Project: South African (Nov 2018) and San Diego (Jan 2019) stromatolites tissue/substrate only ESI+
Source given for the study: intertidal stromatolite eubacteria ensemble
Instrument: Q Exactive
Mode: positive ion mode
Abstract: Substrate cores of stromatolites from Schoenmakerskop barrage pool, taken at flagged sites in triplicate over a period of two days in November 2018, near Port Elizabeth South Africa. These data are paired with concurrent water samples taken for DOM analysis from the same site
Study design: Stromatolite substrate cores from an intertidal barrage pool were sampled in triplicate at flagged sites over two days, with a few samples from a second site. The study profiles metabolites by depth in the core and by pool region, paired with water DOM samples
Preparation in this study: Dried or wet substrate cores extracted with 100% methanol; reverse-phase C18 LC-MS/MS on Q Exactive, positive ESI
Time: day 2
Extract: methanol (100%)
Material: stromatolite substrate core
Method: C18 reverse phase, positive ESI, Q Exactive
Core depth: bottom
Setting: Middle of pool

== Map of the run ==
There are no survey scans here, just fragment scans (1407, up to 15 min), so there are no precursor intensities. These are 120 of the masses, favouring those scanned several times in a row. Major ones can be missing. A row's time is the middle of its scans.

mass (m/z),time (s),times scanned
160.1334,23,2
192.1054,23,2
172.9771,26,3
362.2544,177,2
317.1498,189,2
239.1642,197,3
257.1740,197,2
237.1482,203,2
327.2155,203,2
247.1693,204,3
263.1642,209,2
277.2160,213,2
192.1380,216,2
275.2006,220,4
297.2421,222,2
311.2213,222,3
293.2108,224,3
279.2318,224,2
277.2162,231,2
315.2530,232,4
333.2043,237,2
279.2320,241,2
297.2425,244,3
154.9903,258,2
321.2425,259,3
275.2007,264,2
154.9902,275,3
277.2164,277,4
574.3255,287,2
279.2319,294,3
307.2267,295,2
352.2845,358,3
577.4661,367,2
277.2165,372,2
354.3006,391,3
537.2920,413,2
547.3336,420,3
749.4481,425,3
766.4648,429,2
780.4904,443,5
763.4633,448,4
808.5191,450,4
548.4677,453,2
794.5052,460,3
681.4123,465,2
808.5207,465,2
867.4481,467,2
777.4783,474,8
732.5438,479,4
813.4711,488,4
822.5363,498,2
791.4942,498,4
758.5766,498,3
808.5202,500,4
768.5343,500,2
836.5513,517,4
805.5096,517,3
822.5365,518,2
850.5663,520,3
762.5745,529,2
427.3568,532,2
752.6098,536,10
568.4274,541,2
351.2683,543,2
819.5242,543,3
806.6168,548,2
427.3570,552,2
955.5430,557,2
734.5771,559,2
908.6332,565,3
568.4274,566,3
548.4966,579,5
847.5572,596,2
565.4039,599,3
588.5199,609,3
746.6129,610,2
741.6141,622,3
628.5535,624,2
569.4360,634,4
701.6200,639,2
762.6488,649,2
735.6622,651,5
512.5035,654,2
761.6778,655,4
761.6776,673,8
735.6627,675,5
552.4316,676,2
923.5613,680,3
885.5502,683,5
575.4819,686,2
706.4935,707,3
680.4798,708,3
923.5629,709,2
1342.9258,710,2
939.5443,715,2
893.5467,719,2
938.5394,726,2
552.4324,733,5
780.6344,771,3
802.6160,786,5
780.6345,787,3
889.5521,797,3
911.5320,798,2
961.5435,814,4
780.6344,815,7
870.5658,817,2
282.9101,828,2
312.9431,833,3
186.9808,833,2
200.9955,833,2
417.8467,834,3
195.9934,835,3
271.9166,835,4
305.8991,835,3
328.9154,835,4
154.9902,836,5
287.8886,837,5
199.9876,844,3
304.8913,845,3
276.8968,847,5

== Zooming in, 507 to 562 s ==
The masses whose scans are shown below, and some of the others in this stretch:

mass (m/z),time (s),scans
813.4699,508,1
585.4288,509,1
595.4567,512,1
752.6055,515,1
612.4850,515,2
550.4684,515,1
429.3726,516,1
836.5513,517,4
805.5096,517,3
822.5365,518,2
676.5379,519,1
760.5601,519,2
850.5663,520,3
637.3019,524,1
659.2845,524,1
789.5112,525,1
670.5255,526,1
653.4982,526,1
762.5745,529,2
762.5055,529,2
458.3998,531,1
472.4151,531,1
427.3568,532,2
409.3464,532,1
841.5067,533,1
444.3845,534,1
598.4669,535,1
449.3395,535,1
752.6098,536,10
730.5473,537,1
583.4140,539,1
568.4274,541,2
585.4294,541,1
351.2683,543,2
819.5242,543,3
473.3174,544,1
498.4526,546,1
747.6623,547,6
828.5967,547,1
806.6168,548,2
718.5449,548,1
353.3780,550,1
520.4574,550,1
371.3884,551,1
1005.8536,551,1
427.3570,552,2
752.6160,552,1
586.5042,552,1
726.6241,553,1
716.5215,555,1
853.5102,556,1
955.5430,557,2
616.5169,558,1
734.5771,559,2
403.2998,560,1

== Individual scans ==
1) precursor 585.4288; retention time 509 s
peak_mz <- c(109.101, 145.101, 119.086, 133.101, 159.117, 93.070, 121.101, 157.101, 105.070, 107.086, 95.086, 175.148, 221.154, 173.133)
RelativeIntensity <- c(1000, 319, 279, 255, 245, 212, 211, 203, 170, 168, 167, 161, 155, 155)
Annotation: Tentatively Antheraxanthin, CC(C=CC=C(C)C=CC1=C(C)CC(O)CC1(C)C)=CC=CC=C(C)C=CC=C(C)C=CC12OC1(C)CC(O)CC2(C)C or a related isomer (C40H56O3, [M+H]+).
Fragment ions: 221.154: C14H21O2+; 175.148: C13H19+; 173.133: C13H17+; 159.117: C12H15+; 157.101: C12H13+; 145.101: C11H13+; 133.101: C10H13+; 121.101: C9H13+; 119.086: C9H11+; 109.101: C8H13+; 107.086: C8H11+; 105.070: C8H9+; 95.086: C7H11+; 93.070: C7H9+

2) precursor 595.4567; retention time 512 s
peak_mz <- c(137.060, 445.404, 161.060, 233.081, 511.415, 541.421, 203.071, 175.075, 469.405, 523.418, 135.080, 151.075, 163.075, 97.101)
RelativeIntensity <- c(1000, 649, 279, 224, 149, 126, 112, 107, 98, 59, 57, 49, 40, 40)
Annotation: C35H63O7+; most likely C35H62O7 as [M+H]+. No structure assigned.
Fragment ions: 511.415: C34H55O3+; 469.405: C32H53O2+; 445.404: C30H53O2+; 233.081: C13H13O4+; 203.071: C12H11O3+; 175.075: C11H11O2+; 163.075: C10H11O2+; 161.060: C10H9O2+; 151.075: C9H11O2+; 137.060: C8H9O2+; 135.080: C9H11O+

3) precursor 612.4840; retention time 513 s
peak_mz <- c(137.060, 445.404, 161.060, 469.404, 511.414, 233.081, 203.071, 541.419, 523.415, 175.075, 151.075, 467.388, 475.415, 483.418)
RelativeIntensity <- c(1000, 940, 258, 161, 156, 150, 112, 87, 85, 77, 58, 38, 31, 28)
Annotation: Elutes with scan 2, and the two masses fit one molecule, C35H62O7, as [M+H]+ there and [M+NH4]+ here. That would make the ion C35H66NO7+.
Fragment ions: 523.415: C35H55O3+; 511.414: C34H55O3+; 469.404: C32H53O2+; 445.404: C30H53O2+; 233.081: C13H13O4+; 203.071: C12H11O3+; 175.075: C11H11O2+; 161.060: C10H9O2+; 151.075: C9H11O2+; 137.060: C8H9O2+

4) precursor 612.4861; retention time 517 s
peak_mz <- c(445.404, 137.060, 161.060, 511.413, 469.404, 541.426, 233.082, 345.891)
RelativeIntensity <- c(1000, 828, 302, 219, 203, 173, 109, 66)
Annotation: Appears at about the same time as scan 2, and the two masses fit one molecule, C35H62O7, as [M+H]+ there and [M+NH4]+ here. That would make the ion C35H66NO7+.
Fragment ions: 541.426: C35H57O4+; 511.413: C34H55O3+; 469.404: C32H53O2+; 445.404: C30H53O2+; 161.060: C10H9O2+; 137.060: C8H9O2+

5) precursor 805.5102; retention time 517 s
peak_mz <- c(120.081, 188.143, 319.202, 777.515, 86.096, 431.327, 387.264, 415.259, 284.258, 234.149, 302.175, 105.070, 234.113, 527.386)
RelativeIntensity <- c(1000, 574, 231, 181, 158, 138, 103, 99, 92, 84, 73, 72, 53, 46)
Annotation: Tentative composition C46H69N4O8+.
Fragment ions: 777.515: C45H69N4O7+; 527.386: C32H51N2O4+; 431.327: C26H43N2O3+; 415.259: C24H35N2O4+; 387.264: C23H35N2O3+; 319.202: C18H27N2O3+; 302.175: C18H24NO3+; 284.258: C17H34NO2+; 234.149: C14H20NO2+; 234.113: C13H16NO3+; 188.143: C13H18N+; 120.081: C8H10N+; 105.070: C8H9+; 86.096: C5H12N+

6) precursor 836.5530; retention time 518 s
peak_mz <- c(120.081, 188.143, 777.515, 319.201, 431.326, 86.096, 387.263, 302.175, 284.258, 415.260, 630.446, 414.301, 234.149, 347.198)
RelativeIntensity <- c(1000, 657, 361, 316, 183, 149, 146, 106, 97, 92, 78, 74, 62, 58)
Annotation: Low-mass fragments fit 120.081 C8H10N+, 86.096 C5H12N+.

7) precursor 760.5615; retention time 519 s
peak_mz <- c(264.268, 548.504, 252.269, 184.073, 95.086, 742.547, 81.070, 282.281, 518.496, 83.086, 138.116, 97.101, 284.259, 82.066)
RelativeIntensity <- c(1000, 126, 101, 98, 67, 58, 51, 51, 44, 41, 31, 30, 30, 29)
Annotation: Low-mass fragments fit 95.086 C7H11+, 81.070 C6H9+.

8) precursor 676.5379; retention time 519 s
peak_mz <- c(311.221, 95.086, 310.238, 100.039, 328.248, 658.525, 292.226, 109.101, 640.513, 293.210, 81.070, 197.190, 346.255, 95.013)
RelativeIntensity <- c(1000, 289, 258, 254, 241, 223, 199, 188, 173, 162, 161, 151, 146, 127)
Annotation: Tentative composition C37H74NO9+.
Fragment ions: 658.525: C37H72NO8+; 640.513: C37H70NO7+; 328.248: C18H34NO4+; 311.221: C18H31O4+; 310.238: C18H32NO3+; 293.210: C18H29O3+; 292.226: C18H30NO2+; 197.190: C13H25O+; 109.101: C8H13+; 100.039: C4H6NO2+; 95.086: C7H11+; 95.013: C5H3O2+; 81.070: C6H9+

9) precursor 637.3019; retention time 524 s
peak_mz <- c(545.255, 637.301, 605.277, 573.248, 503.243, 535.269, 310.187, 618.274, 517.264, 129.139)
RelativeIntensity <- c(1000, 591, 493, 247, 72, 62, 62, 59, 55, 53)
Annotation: C37H41N4O6+; most likely C37H40N4O6 as [M+H]+. No structure assigned.
Fragment ions: 637.301: C37H41N4O6+ (precursor); 605.277: C36H37N4O5+; 573.248: C35H33N4O4+; 545.255: C34H33N4O3+; 535.269: C33H35N4O3+; 129.139: C7H17N2+
Possible structures for C37H40N4O6 [M+H]+ (probability): C=Cc1c(C)c2cc3nc(c(CC(=O)OC)c4nc(cc5[nH]c(cc1[nH]2)c(C)c5CC)C(C)=C4C(=O)OC)C(=CCC(=O)OC)C3C (0.26); C=Cc1c(C)c2cc3nc(c(CCC(=O)OC)c4nc(cc5[nH]c(cc1[nH]2)c(C)c5CC)C(C)=C4C(=O)OC)C(CCC(=O)O)=C3C (0.03); none of these (0.71)

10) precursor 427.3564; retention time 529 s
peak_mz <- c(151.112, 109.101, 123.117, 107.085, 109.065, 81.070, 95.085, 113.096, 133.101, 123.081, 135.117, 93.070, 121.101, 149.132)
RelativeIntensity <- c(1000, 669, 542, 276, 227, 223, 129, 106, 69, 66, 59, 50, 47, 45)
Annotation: Ion formula C29H47O2+; adduct and structure open. Likely class: Prenol lipids.
Fragment ions: 151.112: C10H15O+; 149.132: C11H17+; 135.117: C10H15+; 133.101: C10H13+; 123.117: C9H15+; 123.081: C8H11O+; 121.101: C9H13+; 113.096: C7H13O+; 109.101: C8H13+; 109.065: C7H9O+; 107.085: C8H11+; 95.085: C7H11+; 93.070: C7H9+; 81.070: C6H9+

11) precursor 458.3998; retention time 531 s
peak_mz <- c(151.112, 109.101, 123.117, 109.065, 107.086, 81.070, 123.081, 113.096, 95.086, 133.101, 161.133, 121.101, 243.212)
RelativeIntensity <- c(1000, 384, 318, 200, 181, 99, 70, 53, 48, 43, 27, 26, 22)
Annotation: Ion formula C30H52NO2+; adduct and structure open.
Fragment ions: 151.112: C10H15O+; 133.101: C10H13+; 123.117: C9H15+; 123.081: C8H11O+; 113.096: C7H13O+; 109.101: C8H13+; 109.065: C7H9O+; 107.086: C8H11+; 95.086: C7H11+; 81.070: C6H9+

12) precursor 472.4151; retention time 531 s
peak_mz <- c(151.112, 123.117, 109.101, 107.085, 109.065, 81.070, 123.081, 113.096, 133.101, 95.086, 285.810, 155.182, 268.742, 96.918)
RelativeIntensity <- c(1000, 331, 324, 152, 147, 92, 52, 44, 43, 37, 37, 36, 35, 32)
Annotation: C31H54NO2+ fits the precursor's mass; [M+H]+ of C31H53NO2. Structure not assigned.
Fragment ions: 151.112: C10H15O+; 133.101: C10H13+; 123.117: C9H15+; 123.081: C8H11O+; 113.096: C7H13O+; 109.101: C8H13+; 109.065: C7H9O+; 107.085: C8H11+; 81.070: C6H9+

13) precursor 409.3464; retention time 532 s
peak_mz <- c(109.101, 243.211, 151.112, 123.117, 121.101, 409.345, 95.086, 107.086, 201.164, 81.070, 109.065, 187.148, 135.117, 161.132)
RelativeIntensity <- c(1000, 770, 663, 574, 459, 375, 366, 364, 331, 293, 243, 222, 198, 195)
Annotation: Tentative composition C29H45O+.
Fragment ions: 409.345: C29H45O+ (precursor); 243.211: C18H27+; 201.164: C15H21+; 187.148: C14H19+; 161.132: C12H17+; 151.112: C10H15O+; 135.117: C10H15+; 123.117: C9H15+; 121.101: C9H13+; 109.101: C8H13+; 109.065: C7H9O+; 107.086: C8H11+; 95.086: C7H11+; 81.070: C6H9+

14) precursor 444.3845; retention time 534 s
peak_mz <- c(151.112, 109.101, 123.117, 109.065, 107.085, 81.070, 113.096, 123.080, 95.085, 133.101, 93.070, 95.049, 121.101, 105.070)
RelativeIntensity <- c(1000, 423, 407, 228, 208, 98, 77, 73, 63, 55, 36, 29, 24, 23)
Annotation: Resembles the [M+H-H2O]+ spectrum of FA 19:1 amide of dopamine (m/z 414.3367); the precursor differs by +C2H6. (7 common, 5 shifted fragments) That gives C29H50NO2+. The scaffold is a hypothesis.
Fragment ions: 151.112: C10H15O+; 133.101: C10H13+; 123.117: C9H15+; 121.101: C9H13+; 109.101: C8H13+; 107.085: C8H11+; 105.070: C8H9+; 95.085: C7H11+; 95.049: C6H7O+; 93.070: C7H9+; 81.070: C6H9+

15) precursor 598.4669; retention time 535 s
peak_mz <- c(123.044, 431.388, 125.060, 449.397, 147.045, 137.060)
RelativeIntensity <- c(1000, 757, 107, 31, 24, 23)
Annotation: Low-mass fragments fit 125.060 C7H9O2+, 123.044 C7H7O2+.

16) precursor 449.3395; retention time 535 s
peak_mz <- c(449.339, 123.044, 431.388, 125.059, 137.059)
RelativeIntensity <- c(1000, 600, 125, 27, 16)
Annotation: Ion formula C29H46NaO2+; adduct and structure open. This ion alone may not settle the call.
Fragment ions: 449.339: C29H46NaO2+ (precursor); 125.059: C7H9O2+; 123.044: C7H7O2+

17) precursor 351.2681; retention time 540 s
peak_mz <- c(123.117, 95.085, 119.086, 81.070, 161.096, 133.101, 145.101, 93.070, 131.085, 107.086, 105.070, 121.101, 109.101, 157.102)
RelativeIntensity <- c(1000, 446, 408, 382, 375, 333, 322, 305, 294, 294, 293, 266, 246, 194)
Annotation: Ion formula C25H35O+; adduct and structure open. Likely class: Prenol lipids.
Fragment ions: 161.096: C11H13O+; 157.102: C12H13+; 145.101: C11H13+; 133.101: C10H13+; 131.085: C10H11+; 123.117: C9H15+; 121.101: C9H13+; 119.086: C9H11+; 109.101: C8H13+; 107.086: C8H11+; 105.070: C8H9+; 95.085: C7H11+; 93.070: C7H9+; 81.070: C6H9+

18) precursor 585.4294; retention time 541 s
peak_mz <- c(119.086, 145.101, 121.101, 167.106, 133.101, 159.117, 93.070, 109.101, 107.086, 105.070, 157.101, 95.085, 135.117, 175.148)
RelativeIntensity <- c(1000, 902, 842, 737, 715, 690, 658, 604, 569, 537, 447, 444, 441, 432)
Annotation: [M+H]+ of C40H56O3. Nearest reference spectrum Antheraxanthin, CC(C=CC=C(C)C=CC1=C(C)CC(O)CC1(C)C)=CC=CC=C(C)C=CC=C(C)C=CC12OC1(C)CC(O)CC2(C)C; the fit is partial, so an isomer is as likely.
Fragment ions: 175.148: C13H19+; 159.117: C12H15+; 157.101: C12H13+; 145.101: C11H13+; 135.117: C10H15+; 133.101: C10H13+; 121.101: C9H13+; 119.086: C9H11+; 109.101: C8H13+; 107.086: C8H11+; 105.070: C8H9+; 95.085: C7H11+; 93.070: C7H9+

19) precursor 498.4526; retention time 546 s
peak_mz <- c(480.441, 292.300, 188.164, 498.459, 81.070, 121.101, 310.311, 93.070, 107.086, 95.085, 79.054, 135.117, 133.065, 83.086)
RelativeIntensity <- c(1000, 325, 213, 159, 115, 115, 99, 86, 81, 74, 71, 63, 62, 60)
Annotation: Ion formula C30H60NO4+; adduct and structure open.
Fragment ions: 480.441: C30H58NO3+; 310.311: C20H40NO+; 292.300: C20H38N+; 188.164: C10H22NO2+; 135.117: C10H15+; 133.065: C9H9O+; 121.101: C9H13+; 107.086: C8H11+; 95.085: C7H11+; 93.070: C7H9+; 83.086: C6H11+; 81.070: C6H9+; 79.054: C6H7+

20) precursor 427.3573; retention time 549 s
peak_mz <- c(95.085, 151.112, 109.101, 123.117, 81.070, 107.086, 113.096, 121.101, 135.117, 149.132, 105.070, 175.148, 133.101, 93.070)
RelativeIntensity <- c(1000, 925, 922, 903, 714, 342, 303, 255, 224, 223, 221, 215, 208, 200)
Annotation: Ion formula C29H47O2+; adduct and structure open.
Fragment ions: 175.148: C13H19+; 151.112: C10H15O+; 149.132: C11H17+; 135.117: C10H15+; 133.101: C10H13+; 123.117: C9H15+; 121.101: C9H13+; 113.096: C7H13O+; 109.101: C8H13+; 107.086: C8H11+; 105.070: C8H9+; 95.085: C7H11+; 93.070: C7H9+; 81.070: C6H9+

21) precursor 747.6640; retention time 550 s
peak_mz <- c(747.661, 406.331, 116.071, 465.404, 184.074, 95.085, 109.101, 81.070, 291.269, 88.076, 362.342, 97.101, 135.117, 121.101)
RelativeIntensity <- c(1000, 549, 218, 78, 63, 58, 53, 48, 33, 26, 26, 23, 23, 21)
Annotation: Low-mass fragments fit 116.071 C5H10NO2+, 109.101 C8H13+, 95.085 C7H11+, 81.070 C6H9+.

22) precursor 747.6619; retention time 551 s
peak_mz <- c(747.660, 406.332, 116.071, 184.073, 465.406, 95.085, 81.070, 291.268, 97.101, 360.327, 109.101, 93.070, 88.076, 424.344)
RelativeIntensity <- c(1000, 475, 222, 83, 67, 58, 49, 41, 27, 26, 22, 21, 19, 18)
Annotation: Low-mass fragments fit 116.071 C5H10NO2+, 97.101 C7H13+, 95.085 C7H11+, 81.070 C6H9+. Ranked ion formulas (unconfirmed): C46H87N2O5+, score 0.26.

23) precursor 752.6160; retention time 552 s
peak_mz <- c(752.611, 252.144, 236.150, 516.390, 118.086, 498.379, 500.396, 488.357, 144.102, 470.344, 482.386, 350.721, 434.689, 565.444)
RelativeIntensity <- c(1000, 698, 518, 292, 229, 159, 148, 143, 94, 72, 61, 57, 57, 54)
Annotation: Low-mass fragments fit 144.102 C7H14NO2+, 118.086 C5H12NO2+.

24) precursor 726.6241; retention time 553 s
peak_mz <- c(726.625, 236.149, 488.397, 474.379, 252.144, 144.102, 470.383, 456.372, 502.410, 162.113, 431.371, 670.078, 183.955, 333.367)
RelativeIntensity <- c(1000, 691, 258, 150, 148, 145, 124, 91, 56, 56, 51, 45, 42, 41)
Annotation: [M+H]+ of DGTS 33:0, C43H83NO7 (rule-based lipid annotation). Sum composition; the individual chains are not resolved.
Fragment ions: 726.625: C43H84NO7+ (precursor); 502.410: C28H56NO6+; 474.379: C26H52NO6+; 470.383: C27H52NO5+; 252.144: C10H22NO6+; 236.149: C10H22NO5+; 162.113: C7H16NO3+; 144.102: C7H14NO2+

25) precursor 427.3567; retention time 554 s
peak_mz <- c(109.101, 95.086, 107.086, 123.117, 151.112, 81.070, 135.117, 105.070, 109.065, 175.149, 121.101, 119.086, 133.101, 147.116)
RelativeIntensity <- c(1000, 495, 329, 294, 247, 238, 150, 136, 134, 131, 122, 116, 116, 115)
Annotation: Ion formula C29H47O2+; adduct and structure open. Likely class: Prenol lipids.
Fragment ions: 175.149: C13H19+; 151.112: C10H15O+; 147.116: C11H15+; 135.117: C10H15+; 133.101: C10H13+; 123.117: C9H15+; 121.101: C9H13+; 119.086: C9H11+; 109.101: C8H13+; 109.065: C7H9O+; 107.086: C8H11+; 105.070: C8H9+; 95.086: C7H11+; 81.070: C6H9+

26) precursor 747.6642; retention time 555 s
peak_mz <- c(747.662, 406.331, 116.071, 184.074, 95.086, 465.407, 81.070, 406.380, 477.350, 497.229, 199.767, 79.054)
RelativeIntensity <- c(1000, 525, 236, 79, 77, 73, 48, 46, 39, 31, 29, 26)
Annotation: Low-mass fragments fit 116.071 C5H10NO2+, 95.086 C7H11+, 81.070 C6H9+, 79.054 C6H7+.

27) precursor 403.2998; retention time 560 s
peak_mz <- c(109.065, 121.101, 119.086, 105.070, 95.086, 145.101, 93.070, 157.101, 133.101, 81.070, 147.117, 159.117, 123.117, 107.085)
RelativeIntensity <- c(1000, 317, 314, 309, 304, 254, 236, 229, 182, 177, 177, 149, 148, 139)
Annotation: Level 4: C29H39O+.
Fragment ions: 159.117: C12H15+; 157.101: C12H13+; 147.117: C11H15+; 145.101: C11H13+; 133.101: C10H13+; 123.117: C9H15+; 121.101: C9H13+; 119.086: C9H11+; 109.065: C7H9O+; 107.085: C8H11+; 105.070: C8H9+; 95.086: C7H11+; 93.070: C7H9+; 81.070: C6H9+

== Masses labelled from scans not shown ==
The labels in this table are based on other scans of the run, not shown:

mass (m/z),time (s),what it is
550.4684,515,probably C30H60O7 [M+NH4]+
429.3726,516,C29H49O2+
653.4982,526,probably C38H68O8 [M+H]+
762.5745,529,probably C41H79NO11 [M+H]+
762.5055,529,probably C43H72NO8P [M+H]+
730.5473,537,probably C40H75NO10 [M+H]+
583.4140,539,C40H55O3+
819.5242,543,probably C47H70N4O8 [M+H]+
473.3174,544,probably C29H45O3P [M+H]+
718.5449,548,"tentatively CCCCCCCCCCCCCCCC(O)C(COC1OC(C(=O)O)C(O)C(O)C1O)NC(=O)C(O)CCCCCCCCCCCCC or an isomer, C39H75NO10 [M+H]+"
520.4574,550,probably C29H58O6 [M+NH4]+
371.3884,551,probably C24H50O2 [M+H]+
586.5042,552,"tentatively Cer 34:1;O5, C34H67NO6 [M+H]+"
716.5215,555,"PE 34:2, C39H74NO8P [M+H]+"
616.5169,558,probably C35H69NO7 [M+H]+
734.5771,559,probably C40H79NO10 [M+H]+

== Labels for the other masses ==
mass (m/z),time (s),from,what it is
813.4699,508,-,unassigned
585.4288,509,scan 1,"tentatively Antheraxanthin or an isomer, C40H56O3 [M+H]+"
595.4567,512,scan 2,probably C35H62O7 [M+H]+
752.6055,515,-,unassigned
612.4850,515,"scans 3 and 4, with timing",probably [M+NH4]+ of the molecule that gives 595.4567 (C35H62O7)
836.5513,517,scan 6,unassigned
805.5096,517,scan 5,tentatively C46H69N4O8+
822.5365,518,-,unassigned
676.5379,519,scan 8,tentatively C37H74NO9+
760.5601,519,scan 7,unassigned
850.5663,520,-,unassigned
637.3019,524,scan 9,probably C37H40N4O6 [M+H]+
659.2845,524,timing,probably [M+Na]+ of the molecule that gives 637.3019 (C37H40N4O6)
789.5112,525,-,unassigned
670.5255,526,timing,probably [M+NH4]+ of the molecule that gives 653.4982 (C38H68O8)
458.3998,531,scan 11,C30H52NO2+
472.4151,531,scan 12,probably C31H53NO2 [M+H]+
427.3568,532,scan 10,C29H47O2+
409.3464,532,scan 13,tentatively C29H45O+
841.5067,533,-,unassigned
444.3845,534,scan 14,C29H50NO2+
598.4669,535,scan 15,unassigned
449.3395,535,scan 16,probably C29H46NaO2+
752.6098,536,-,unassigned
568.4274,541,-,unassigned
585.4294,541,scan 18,"tentatively Antheraxanthin or an isomer, C40H56O3 [M+H]+"
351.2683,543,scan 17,C25H35O+
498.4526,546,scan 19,C30H60NO4+
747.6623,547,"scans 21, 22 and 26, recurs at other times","unassigned (perhaps background, or a peak's tail)"
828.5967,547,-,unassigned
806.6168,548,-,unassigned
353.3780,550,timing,probably [M+H-H2O]+ of the molecule that gives 371.3884 (C24H50O2)
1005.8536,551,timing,probably [2M+H]+ of the molecule that gives 520.4574 (C29H58O6)
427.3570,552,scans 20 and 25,C29H47O2+
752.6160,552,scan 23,unassigned
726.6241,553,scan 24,"DGTS 33:0, C43H83NO7 [M+H]+"
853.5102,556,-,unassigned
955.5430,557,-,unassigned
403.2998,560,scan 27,C29H39O+

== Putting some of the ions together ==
- At 512 s, 2 masses probably come from one molecule, C35H62O7: 595.4567 [M+H]+ and 612.4850 [M+NH4]+.
- At 524 s, 2 masses probably come from one molecule, C37H40N4O6: 637.3019 [M+H]+ and 659.2845 [M+Na]+.
- At 526 s, 2 masses probably come from one molecule, C38H68O8: 653.4982 [M+H]+ and 670.5255 [M+NH4]+.
- At 550 s, 2 masses probably come from one molecule, C29H58O6: 520.4574 [M+NH4]+ and 1005.8536 [2M+H]+.
- At 551 s, 2 masses probably come from one molecule, C24H50O2: 371.3884 [M+H]+ and 353.3780 [M+H-H2O]+.